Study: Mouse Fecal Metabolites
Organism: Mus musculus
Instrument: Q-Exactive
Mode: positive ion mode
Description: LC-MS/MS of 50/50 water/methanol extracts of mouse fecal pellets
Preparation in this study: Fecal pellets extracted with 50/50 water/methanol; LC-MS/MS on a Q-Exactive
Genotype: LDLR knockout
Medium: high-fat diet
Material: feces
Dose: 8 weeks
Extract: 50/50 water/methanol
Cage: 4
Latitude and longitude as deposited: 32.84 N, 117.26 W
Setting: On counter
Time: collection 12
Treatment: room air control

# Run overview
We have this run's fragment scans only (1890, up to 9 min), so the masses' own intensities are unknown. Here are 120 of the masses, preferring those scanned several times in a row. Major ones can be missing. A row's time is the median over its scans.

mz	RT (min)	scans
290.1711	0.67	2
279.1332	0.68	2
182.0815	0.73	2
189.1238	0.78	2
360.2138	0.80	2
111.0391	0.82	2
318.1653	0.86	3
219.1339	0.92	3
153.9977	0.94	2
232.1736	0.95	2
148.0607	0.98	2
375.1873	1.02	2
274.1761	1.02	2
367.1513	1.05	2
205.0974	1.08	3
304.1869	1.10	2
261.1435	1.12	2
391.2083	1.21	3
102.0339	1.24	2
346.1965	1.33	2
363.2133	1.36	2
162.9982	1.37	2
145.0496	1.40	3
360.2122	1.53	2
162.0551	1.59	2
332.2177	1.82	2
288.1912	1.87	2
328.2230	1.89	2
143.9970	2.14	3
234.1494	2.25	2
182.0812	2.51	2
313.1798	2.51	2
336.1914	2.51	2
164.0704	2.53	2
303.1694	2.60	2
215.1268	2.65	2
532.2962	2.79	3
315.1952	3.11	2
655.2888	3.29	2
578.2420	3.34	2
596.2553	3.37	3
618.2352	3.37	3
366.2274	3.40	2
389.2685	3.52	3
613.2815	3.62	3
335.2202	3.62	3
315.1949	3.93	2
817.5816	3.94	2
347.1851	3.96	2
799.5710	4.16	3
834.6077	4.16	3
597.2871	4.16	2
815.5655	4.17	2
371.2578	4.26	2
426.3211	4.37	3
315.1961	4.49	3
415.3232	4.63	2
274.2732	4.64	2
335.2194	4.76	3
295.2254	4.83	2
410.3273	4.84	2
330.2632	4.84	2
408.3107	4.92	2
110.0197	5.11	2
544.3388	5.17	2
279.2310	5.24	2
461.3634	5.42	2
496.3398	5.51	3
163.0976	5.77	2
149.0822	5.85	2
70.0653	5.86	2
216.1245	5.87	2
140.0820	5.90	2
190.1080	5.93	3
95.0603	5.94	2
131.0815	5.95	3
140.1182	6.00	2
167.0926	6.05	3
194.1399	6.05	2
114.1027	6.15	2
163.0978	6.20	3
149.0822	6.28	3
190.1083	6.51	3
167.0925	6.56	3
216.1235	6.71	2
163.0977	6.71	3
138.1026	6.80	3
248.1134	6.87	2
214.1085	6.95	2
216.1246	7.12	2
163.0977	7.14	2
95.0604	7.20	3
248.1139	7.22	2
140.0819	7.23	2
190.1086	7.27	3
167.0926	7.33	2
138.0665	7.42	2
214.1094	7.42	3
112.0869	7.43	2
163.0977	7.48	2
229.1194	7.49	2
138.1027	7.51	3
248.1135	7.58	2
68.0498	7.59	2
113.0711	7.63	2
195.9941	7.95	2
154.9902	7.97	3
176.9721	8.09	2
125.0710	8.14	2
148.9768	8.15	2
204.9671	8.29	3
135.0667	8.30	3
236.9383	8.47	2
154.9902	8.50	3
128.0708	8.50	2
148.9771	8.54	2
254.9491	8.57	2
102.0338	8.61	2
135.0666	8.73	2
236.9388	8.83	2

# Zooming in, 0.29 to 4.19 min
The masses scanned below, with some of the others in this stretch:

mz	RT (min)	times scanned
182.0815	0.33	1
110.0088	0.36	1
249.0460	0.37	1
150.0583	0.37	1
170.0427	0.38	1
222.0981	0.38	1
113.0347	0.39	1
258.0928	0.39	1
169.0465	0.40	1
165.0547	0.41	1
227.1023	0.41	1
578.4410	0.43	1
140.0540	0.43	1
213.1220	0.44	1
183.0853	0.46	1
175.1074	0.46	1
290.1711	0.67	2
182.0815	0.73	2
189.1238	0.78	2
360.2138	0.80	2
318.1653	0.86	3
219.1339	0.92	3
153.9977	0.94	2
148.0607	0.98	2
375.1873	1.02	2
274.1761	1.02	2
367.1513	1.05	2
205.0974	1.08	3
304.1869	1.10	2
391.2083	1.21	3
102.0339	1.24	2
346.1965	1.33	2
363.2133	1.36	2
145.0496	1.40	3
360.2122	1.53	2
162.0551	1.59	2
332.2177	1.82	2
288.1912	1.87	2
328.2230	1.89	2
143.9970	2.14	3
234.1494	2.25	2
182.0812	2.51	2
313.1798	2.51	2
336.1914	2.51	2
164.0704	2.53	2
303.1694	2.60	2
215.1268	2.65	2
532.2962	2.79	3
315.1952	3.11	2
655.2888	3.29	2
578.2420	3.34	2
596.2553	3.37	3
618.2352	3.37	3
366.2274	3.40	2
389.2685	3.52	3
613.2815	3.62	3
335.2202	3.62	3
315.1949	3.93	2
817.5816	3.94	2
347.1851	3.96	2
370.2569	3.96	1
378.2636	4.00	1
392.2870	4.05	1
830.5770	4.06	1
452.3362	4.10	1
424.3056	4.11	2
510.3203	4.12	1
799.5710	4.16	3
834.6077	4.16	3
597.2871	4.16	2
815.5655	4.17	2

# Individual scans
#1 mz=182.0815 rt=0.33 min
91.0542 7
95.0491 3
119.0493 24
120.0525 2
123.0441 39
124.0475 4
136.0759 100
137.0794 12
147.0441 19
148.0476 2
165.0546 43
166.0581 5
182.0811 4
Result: Putatively Tyrosine (C9H11NO3, [M+H]+): c1cc(O)ccc1CC(N)C(=O)O.
Peak formulas, by exact mass:
182.0811 C9H12NO3+ (precursor)
165.0546 C9H9O3+ (NH3 lost)
147.0441 C9H7O2+ (H2O + NH3 lost)
136.0759 C8H10NO+ (CH2O2 lost)
123.0441 C7H7O2+ (C2H5NO lost)
119.0493 C8H7O+ (CH5NO2 lost)
95.0491 C6H7O+ (C3H5NO2 lost)
91.0542 C7H7+ (C2H5NO3 lost)

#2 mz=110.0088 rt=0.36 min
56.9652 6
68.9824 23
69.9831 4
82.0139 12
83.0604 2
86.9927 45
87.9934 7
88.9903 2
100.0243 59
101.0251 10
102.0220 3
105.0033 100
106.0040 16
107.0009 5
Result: Reads as magnesium adduct ion (MgC3H4NO2+). Estimated probability 0.96.

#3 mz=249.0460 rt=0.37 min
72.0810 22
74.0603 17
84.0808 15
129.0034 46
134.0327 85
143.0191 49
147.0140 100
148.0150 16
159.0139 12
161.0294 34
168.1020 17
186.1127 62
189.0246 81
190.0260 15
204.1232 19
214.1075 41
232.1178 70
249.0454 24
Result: Precursor loses C2H4O2 to 189.0246. Tentative formulas, best first: C6H9N4O7+, score 0.10.

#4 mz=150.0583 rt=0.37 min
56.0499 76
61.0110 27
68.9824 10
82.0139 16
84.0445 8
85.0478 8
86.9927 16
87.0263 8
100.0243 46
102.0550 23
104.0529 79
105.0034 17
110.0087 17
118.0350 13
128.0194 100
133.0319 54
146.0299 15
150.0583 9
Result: Methionine, CSCCC(N)C(=O)O; C5H11NO2S, [M+H]+. No standard was run. Estimated probability 0.92. Class: Carboxylic acids and derivatives.
Ranked candidates for C5H11NO2S [M+H]+:
Methionine, CSCCC(N)C(=O)O 92%
something else 8%
Peak formulas, by exact mass:
150.0583 C5H12NO2S+ (precursor)
133.0319 C5H9O2S+ (NH3 lost)
104.0529 C4H10NS+ (CH2O2 lost)
102.0550 C4H8NO2+ (CH4S lost)
87.0263 C4H7S+ (CH5NO2 lost)
84.0445 C4H6NO+
61.0110 C2H5S+ (C3H7NO2 lost)
56.0499 C3H6N+ (C2H6O2S lost)

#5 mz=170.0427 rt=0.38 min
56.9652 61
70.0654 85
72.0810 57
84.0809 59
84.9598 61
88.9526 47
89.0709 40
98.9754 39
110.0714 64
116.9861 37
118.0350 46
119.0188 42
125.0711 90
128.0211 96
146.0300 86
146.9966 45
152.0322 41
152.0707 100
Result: Best ion formula, uncertain: C5H9NNaO4+. Much of the strong signal is not assigned to this ion.

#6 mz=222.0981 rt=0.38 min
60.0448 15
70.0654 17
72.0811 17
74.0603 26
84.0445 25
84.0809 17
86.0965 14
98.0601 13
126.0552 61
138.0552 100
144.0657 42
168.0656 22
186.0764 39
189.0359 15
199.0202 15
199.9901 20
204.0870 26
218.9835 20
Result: Tentatively N-acetylglucosamine, CC(=O)NC1C(O)OC(CO)C(O)C1O or a related isomer (C8H15NO6, [M+H]+). Estimated probability 0.52.
Peak formulas, by exact mass:
204.0870 C8H14NO5+ (H2O lost)
186.0764 C8H12NO4+ (2 H2O lost)
168.0656 C8H10NO3+ (3 H2O lost)
144.0657 C6H10NO3+ (C2H6O3 lost)
138.0552 C7H8NO2+
126.0552 C6H8NO2+
98.0601 C5H8NO+
86.0965 C5H12N+
84.0809 C5H10N+
84.0445 C4H6NO+
74.0603 C3H8NO+
72.0811 C4H10N+
70.0654 C4H8N+
60.0448 C2H6NO+

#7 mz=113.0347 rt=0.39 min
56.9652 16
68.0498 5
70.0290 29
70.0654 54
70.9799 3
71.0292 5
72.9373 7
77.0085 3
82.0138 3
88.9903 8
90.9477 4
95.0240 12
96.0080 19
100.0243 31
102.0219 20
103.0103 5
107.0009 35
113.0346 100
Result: The ion is C4H5N2O2+.

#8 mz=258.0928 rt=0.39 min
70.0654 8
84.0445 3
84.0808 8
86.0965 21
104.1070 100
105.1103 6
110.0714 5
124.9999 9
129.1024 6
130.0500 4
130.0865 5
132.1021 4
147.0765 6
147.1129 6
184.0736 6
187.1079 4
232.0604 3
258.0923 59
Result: By mass alone: 70.0654 C4H8N+.

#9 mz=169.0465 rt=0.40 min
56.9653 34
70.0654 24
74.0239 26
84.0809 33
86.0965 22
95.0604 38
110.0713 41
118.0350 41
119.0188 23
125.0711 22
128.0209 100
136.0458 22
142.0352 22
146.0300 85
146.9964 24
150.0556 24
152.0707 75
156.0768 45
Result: Precursor loses HCN to 142.0352. By mass alone: 95.0604 C5H7N2+.

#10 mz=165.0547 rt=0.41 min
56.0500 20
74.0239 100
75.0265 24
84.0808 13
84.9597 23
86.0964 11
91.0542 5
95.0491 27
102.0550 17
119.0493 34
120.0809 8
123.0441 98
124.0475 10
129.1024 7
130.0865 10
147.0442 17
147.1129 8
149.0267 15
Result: Elutes with scan 1, and together they fit one molecule, C9H11NO3, as [M+H]+ there and [M+H-NH3]+ here. Without that clue: Precursor loses H2O to 147.0442, C2H2O to 123.0441, CH2O2 to 119.0493. By mass alone: 102.0550 C4H8NO2+, 91.0542 C7H7+, 86.0964 C5H12N+, 56.0500 C3H6N+.

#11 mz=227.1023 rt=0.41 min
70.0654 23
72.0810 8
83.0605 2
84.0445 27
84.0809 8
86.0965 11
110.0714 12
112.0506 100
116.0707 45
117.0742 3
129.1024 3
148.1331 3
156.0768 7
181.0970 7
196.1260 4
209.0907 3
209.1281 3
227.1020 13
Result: Likely formula C10H14N2O4 ([M+H]+, ion C10H15N2O4+).

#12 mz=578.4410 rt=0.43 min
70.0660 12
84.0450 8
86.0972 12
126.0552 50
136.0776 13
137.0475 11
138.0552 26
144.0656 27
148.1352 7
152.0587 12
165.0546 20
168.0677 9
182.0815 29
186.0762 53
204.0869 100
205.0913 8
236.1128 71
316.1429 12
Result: By mass alone: 144.0656 C6H10NO3+, 86.0972 C5H12N+, 84.0450 C4H6NO+, 70.0660 C4H8N+.

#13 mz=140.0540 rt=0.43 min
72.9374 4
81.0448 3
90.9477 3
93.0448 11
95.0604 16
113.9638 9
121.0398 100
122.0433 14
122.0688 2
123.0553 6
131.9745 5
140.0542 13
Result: [M+H]+ of C6H6N2O2, probably Urocanic acid, O=C(O)C=Cc1cnc[nH]1. Estimated probability 0.72. Class: Azoles. The selected precursor is its M+1 isotope peak.

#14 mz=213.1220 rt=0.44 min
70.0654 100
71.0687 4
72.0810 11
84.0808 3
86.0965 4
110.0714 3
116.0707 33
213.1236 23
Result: Tentatively Pro-Pro, O=C(O)C1CCCN1C(=O)C1CCCN1 or a related isomer (C10H16N2O3, [M+H]+). Estimated probability 0.59. Class: Carboxylic acids and derivatives.
Peak formulas, by exact mass:
213.1236 C10H17N2O3+ (precursor)
116.0707 C5H10NO2+ (C5H7NO lost)
86.0965 C5H12N+
72.0810 C4H10N+
70.0654 C4H8N+

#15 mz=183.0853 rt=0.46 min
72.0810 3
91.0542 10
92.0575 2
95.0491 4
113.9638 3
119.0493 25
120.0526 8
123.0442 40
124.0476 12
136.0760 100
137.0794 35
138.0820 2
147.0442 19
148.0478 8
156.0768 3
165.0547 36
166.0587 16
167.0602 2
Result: [M+H]+ of C9H11NO3, probably Tyrosine, NC(Cc1ccc(O)cc1)C(=O)O. The selected precursor is its M+1 isotope peak. Estimated probability 0.84.

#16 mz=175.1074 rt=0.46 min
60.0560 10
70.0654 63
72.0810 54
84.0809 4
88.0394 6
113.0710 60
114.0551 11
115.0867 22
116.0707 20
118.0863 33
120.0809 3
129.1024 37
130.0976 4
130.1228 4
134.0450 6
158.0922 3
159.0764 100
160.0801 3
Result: Tentatively Gly-Val, CC(C)C(NC(=O)CN)C(=O)O or a related isomer (C7H14N2O3, [M+H]+). Estimated probability 0.59.
Ranked candidates for C7H14N2O3 [M+H]+:
Gly-Val, CC(C)C(NC(=O)CN)C(=O)O 45%
something else 55%
Peak formulas, by exact mass:
159.0764 C6H11N2O3+ (CH4 lost)
129.1024 C6H13N2O+ (CH2O2 lost)
118.0863 C5H12NO2+ (C2H3NO lost)
116.0707 C5H10NO2+ (C2H5NO lost)
115.0867 C5H11N2O+ (C2H4O2 lost)
114.0551 C5H8NO2+ (C2H7NO lost)
113.0710 C5H9N2O+ (C2H6O2 lost)
88.0394 C3H6NO2+ (C4H9NO lost)
72.0810 C4H10N+
70.0654 C4H8N+

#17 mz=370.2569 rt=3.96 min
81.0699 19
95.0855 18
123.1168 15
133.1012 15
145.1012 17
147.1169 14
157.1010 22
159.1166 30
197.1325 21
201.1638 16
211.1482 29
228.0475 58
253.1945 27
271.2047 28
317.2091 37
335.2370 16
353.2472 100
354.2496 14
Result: Likely formula C20H32O5 ([M+NH4]+, ion C20H36NO5+). Estimated probability 0.92.
Peak formulas, by exact mass:
317.2091 C20H29O3+ (2 H2O + NH3 lost)
271.2047 C19H27O+
253.1945 C19H25+
201.1638 C15H21+
197.1325 C15H17+
159.1166 C12H15+
157.1010 C12H13+
147.1169 C11H15+
145.1012 C11H13+
133.1012 C10H13+
123.1168 C9H15+
95.0855 C7H11+
81.0699 C6H9+

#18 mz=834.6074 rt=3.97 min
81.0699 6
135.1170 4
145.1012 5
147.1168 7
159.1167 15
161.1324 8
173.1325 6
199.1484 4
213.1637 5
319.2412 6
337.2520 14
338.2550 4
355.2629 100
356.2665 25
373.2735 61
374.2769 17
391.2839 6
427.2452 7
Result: Best ion formula, uncertain: C48H84NO10+. Estimated probability 0.62.
Peak formulas, by exact mass:
391.2839 C24H39O4+
373.2735 C24H37O3+
355.2629 C24H35O2+
337.2520 C24H33O+
319.2412 C24H31+
213.1637 C16H21+
173.1325 C13H17+
161.1324 C12H17+
159.1167 C12H15+
147.1168 C11H15+
145.1012 C11H13+
81.0699 C6H9+

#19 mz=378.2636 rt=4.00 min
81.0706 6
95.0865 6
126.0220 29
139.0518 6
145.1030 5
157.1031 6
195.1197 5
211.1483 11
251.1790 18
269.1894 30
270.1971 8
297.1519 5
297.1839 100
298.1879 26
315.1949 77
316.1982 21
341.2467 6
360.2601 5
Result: Likely formula C22H32O4 ([M+NH4]+, ion C22H36NO4+). Estimated probability 0.88. Class: Prenol lipids.
Peak formulas, by exact mass:
315.1949 C20H27O3+
297.1839 C20H25O2+
269.1894 C19H25O+
251.1790 C19H23+
95.0865 C7H11+
81.0706 C6H9+

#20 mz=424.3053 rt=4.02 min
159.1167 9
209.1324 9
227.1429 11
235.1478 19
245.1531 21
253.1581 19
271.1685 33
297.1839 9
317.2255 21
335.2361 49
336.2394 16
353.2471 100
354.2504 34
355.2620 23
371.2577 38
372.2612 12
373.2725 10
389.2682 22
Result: [M+NH4]+ of C24H38O5; best candidate, uncertain: 7-Ketodeoxycholic acid, CC(CCC(=O)O)C1CCC2C3C(=O)CC4CC(O)CCC4(C)C3CC(O)C12C. Estimated probability 0.66. Class: Steroids and steroid derivatives.
Ranked candidates for C24H38O5 [M+NH4]+:
7-Ketodeoxycholic acid, CC(CCC(=O)O)C1CCC2C3C(=O)CC4CC(O)CCC4(C)C3CC(O)C12C 66%
something else 34%
Peak formulas, by exact mass:
389.2682 C24H37O4+ (H2O + NH3 lost)
371.2577 C24H35O3+ (2 H2O + NH3 lost)
353.2471 C24H33O2+
335.2361 C24H31O+
227.1429 C16H19O+
209.1324 C16H17+
159.1167 C12H15+

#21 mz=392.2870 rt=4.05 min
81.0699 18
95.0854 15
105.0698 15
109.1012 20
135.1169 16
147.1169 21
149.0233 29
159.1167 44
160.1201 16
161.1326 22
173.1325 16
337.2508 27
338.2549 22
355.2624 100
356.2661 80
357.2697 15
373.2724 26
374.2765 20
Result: Likely formula C24H38O4 ([M+H]+, ion C24H39O4+). The selected precursor is its M+1 isotope peak. Estimated probability 0.76.

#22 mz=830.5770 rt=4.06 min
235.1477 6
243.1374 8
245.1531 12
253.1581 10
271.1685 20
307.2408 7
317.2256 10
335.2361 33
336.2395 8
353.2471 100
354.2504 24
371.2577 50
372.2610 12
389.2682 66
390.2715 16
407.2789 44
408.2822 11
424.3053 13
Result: Appears at about the same time as scan 20, and together they fit one molecule, C24H38O5, as [M+NH4]+ there and [2M+NH4]+ here. From this scan alone: [2M+NH4]+ of C24H38O5; best candidate, uncertain: 3-alpha-7-beta-12-keto, CC(CCC(=O)O)C1CCC2C3C(O)CC4CC(O)CCC4(C)C3CC(=O)C12C. Estimated probability 0.52. Class: Steroids and steroid derivatives. Another ion of the same compound would help confirm this.
Peak formulas, by exact mass:
424.3053 C24H42NO5+
407.2789 C24H39O5+
389.2682 C24H37O4+
371.2577 C24H35O3+
353.2471 C24H33O2+
335.2361 C24H31O+
317.2256 C24H29+
307.2408 C23H31+
271.1685 C18H23O2+
253.1581 C18H21O+
245.1531 C16H21O2+
243.1374 C16H19O2+
235.1477 C18H19+

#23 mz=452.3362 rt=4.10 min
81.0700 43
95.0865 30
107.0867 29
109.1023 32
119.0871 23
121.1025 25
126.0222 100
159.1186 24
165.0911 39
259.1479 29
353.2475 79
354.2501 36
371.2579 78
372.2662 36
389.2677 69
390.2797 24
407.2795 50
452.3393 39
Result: Best ion formula, uncertain: C26H46NO5+. Estimated probability 0.75.
Peak formulas, by exact mass:
452.3393 C26H46NO5+ (precursor)
407.2795 C24H39O5+ (C2H7N lost)
389.2677 C24H37O4+
372.2662 C24H36O3+•
371.2579 C24H35O3+
353.2475 C24H33O2+
165.0911 C10H13O2+
109.1023 C8H13+
107.0867 C8H11+
95.0865 C7H11+
81.0700 C6H9+

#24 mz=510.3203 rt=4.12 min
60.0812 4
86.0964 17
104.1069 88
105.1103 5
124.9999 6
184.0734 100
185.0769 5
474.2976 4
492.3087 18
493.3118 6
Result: A weak lead: LPC 16:1;O, C24H48NO8P, [M+H]+. Estimated probability 0.95.
Peak formulas, by exact mass:
492.3087 C24H47NO7P+ (H2O lost)
474.2976 C24H45NO6P+ (2 H2O lost)
184.0734 C5H15NO4P+
124.9999 C2H6O4P+
104.1069 C5H14NO+
86.0964 C5H12N+
60.0812 C3H10N+

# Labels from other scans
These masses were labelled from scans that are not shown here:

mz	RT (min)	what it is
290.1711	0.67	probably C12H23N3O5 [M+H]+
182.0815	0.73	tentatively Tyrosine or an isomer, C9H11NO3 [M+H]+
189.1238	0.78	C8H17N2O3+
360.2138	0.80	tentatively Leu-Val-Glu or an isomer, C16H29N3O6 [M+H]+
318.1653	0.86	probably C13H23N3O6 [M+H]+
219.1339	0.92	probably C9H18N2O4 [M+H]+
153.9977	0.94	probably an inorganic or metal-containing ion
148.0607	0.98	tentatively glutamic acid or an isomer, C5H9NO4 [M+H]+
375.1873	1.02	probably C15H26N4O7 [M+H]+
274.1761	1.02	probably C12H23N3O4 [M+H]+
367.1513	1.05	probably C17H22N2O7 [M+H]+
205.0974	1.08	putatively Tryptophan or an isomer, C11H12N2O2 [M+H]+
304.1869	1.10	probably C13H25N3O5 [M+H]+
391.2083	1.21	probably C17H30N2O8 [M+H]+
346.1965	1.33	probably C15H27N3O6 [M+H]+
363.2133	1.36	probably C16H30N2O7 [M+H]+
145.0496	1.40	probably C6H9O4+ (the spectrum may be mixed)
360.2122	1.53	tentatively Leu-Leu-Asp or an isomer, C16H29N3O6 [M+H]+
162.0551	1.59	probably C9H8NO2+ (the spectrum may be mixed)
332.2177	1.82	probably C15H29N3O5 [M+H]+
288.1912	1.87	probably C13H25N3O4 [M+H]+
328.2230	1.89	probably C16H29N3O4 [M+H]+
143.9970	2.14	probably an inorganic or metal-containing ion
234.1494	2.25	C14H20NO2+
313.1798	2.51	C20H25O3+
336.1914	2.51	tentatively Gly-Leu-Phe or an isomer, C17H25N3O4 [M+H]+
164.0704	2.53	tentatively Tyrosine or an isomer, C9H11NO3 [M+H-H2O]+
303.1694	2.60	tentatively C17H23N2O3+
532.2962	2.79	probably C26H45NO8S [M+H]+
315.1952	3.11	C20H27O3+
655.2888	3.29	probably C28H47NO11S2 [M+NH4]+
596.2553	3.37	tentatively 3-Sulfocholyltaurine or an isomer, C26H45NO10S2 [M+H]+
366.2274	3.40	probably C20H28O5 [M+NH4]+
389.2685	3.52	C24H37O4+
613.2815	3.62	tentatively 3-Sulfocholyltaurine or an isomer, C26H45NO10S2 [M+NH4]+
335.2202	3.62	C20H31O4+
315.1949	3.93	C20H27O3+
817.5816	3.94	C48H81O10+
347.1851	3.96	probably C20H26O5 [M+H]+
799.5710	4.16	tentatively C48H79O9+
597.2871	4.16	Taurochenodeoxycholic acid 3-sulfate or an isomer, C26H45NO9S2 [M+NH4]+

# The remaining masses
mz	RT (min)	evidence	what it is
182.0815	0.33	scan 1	putatively Tyrosine, C9H11NO3 [M+H]+
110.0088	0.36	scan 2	probably a magnesium adduct ion
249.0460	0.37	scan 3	unknown
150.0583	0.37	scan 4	Methionine, C5H11NO2S [M+H]+
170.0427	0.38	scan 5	tentatively C5H9NNaO4+ (the spectrum may be mixed)
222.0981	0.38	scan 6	tentatively N-acetylglucosamine or an isomer, C8H15NO6 [M+H]+
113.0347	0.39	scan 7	probably C4H5N2O2+
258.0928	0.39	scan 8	unknown
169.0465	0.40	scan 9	unknown
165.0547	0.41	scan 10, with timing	probably [M+H-NH3]+ of the molecule that gives 182.0815 (putatively Tyrosine)
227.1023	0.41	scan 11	probably C10H14N2O4 [M+H]+
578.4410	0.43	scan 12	unknown
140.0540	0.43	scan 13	perhaps an isotope peak of C6H7N2O2+
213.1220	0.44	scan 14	tentatively Pro-Pro or an isomer, C10H16N2O3 [M+H]+
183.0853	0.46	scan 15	perhaps an isotope peak of C9H12NO3+
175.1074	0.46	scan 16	tentatively Gly-Val or an isomer, C7H14N2O3 [M+H]+
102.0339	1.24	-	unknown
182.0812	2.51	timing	probably [M+H]+ of the molecule that gives 164.0704 (tentatively Tyrosine or an isomer)
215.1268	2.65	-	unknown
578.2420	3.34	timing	probably [M+H-H2O]+ of the molecule that gives 596.2553 (tentatively 3-Sulfocholyltaurine or an isomer)
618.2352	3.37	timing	probably [M+Na]+ of the molecule that gives 596.2553 (tentatively 3-Sulfocholyltaurine or an isomer)
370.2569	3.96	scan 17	probably C20H32O5 [M+NH4]+
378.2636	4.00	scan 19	probably C22H32O4 [M+NH4]+
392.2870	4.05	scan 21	perhaps an isotope peak of C24H39O4+
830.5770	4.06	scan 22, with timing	tentatively 3-alpha-7-beta-12-keto, C24H38O5 [2M+NH4]+, though it may just be [2M+NH4]+ of the molecule that gives 424.3056 (tentatively 7-Ketodeoxycholic acid)
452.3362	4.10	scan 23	tentatively C26H46NO5+
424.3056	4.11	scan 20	tentatively 7-Ketodeoxycholic acid, C24H38O5 [M+NH4]+
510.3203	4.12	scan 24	tentatively LPC 16:1;O, C24H48NO8P [M+H]+
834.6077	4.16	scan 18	tentatively C48H84NO10+
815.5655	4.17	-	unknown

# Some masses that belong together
- At 0.33 min, 2 masses probably come from one molecule, putatively Tyrosine (C9H11NO3): 182.0815 [M+H]+ and 165.0547 [M+H-NH3]+.
- At 2.53 min, 2 masses probably come from one molecule, tentatively Tyrosine or an isomer (C9H11NO3): 164.0704 [M+H-H2O]+ and 182.0812 [M+H]+.
- At 3.37 min, 3 masses probably come from one molecule, tentatively 3-Sulfocholyltaurine or an isomer (C26H45NO10S2): 596.2553 [M+H]+, 618.2352 [M+Na]+ and 578.2420 [M+H-H2O]+.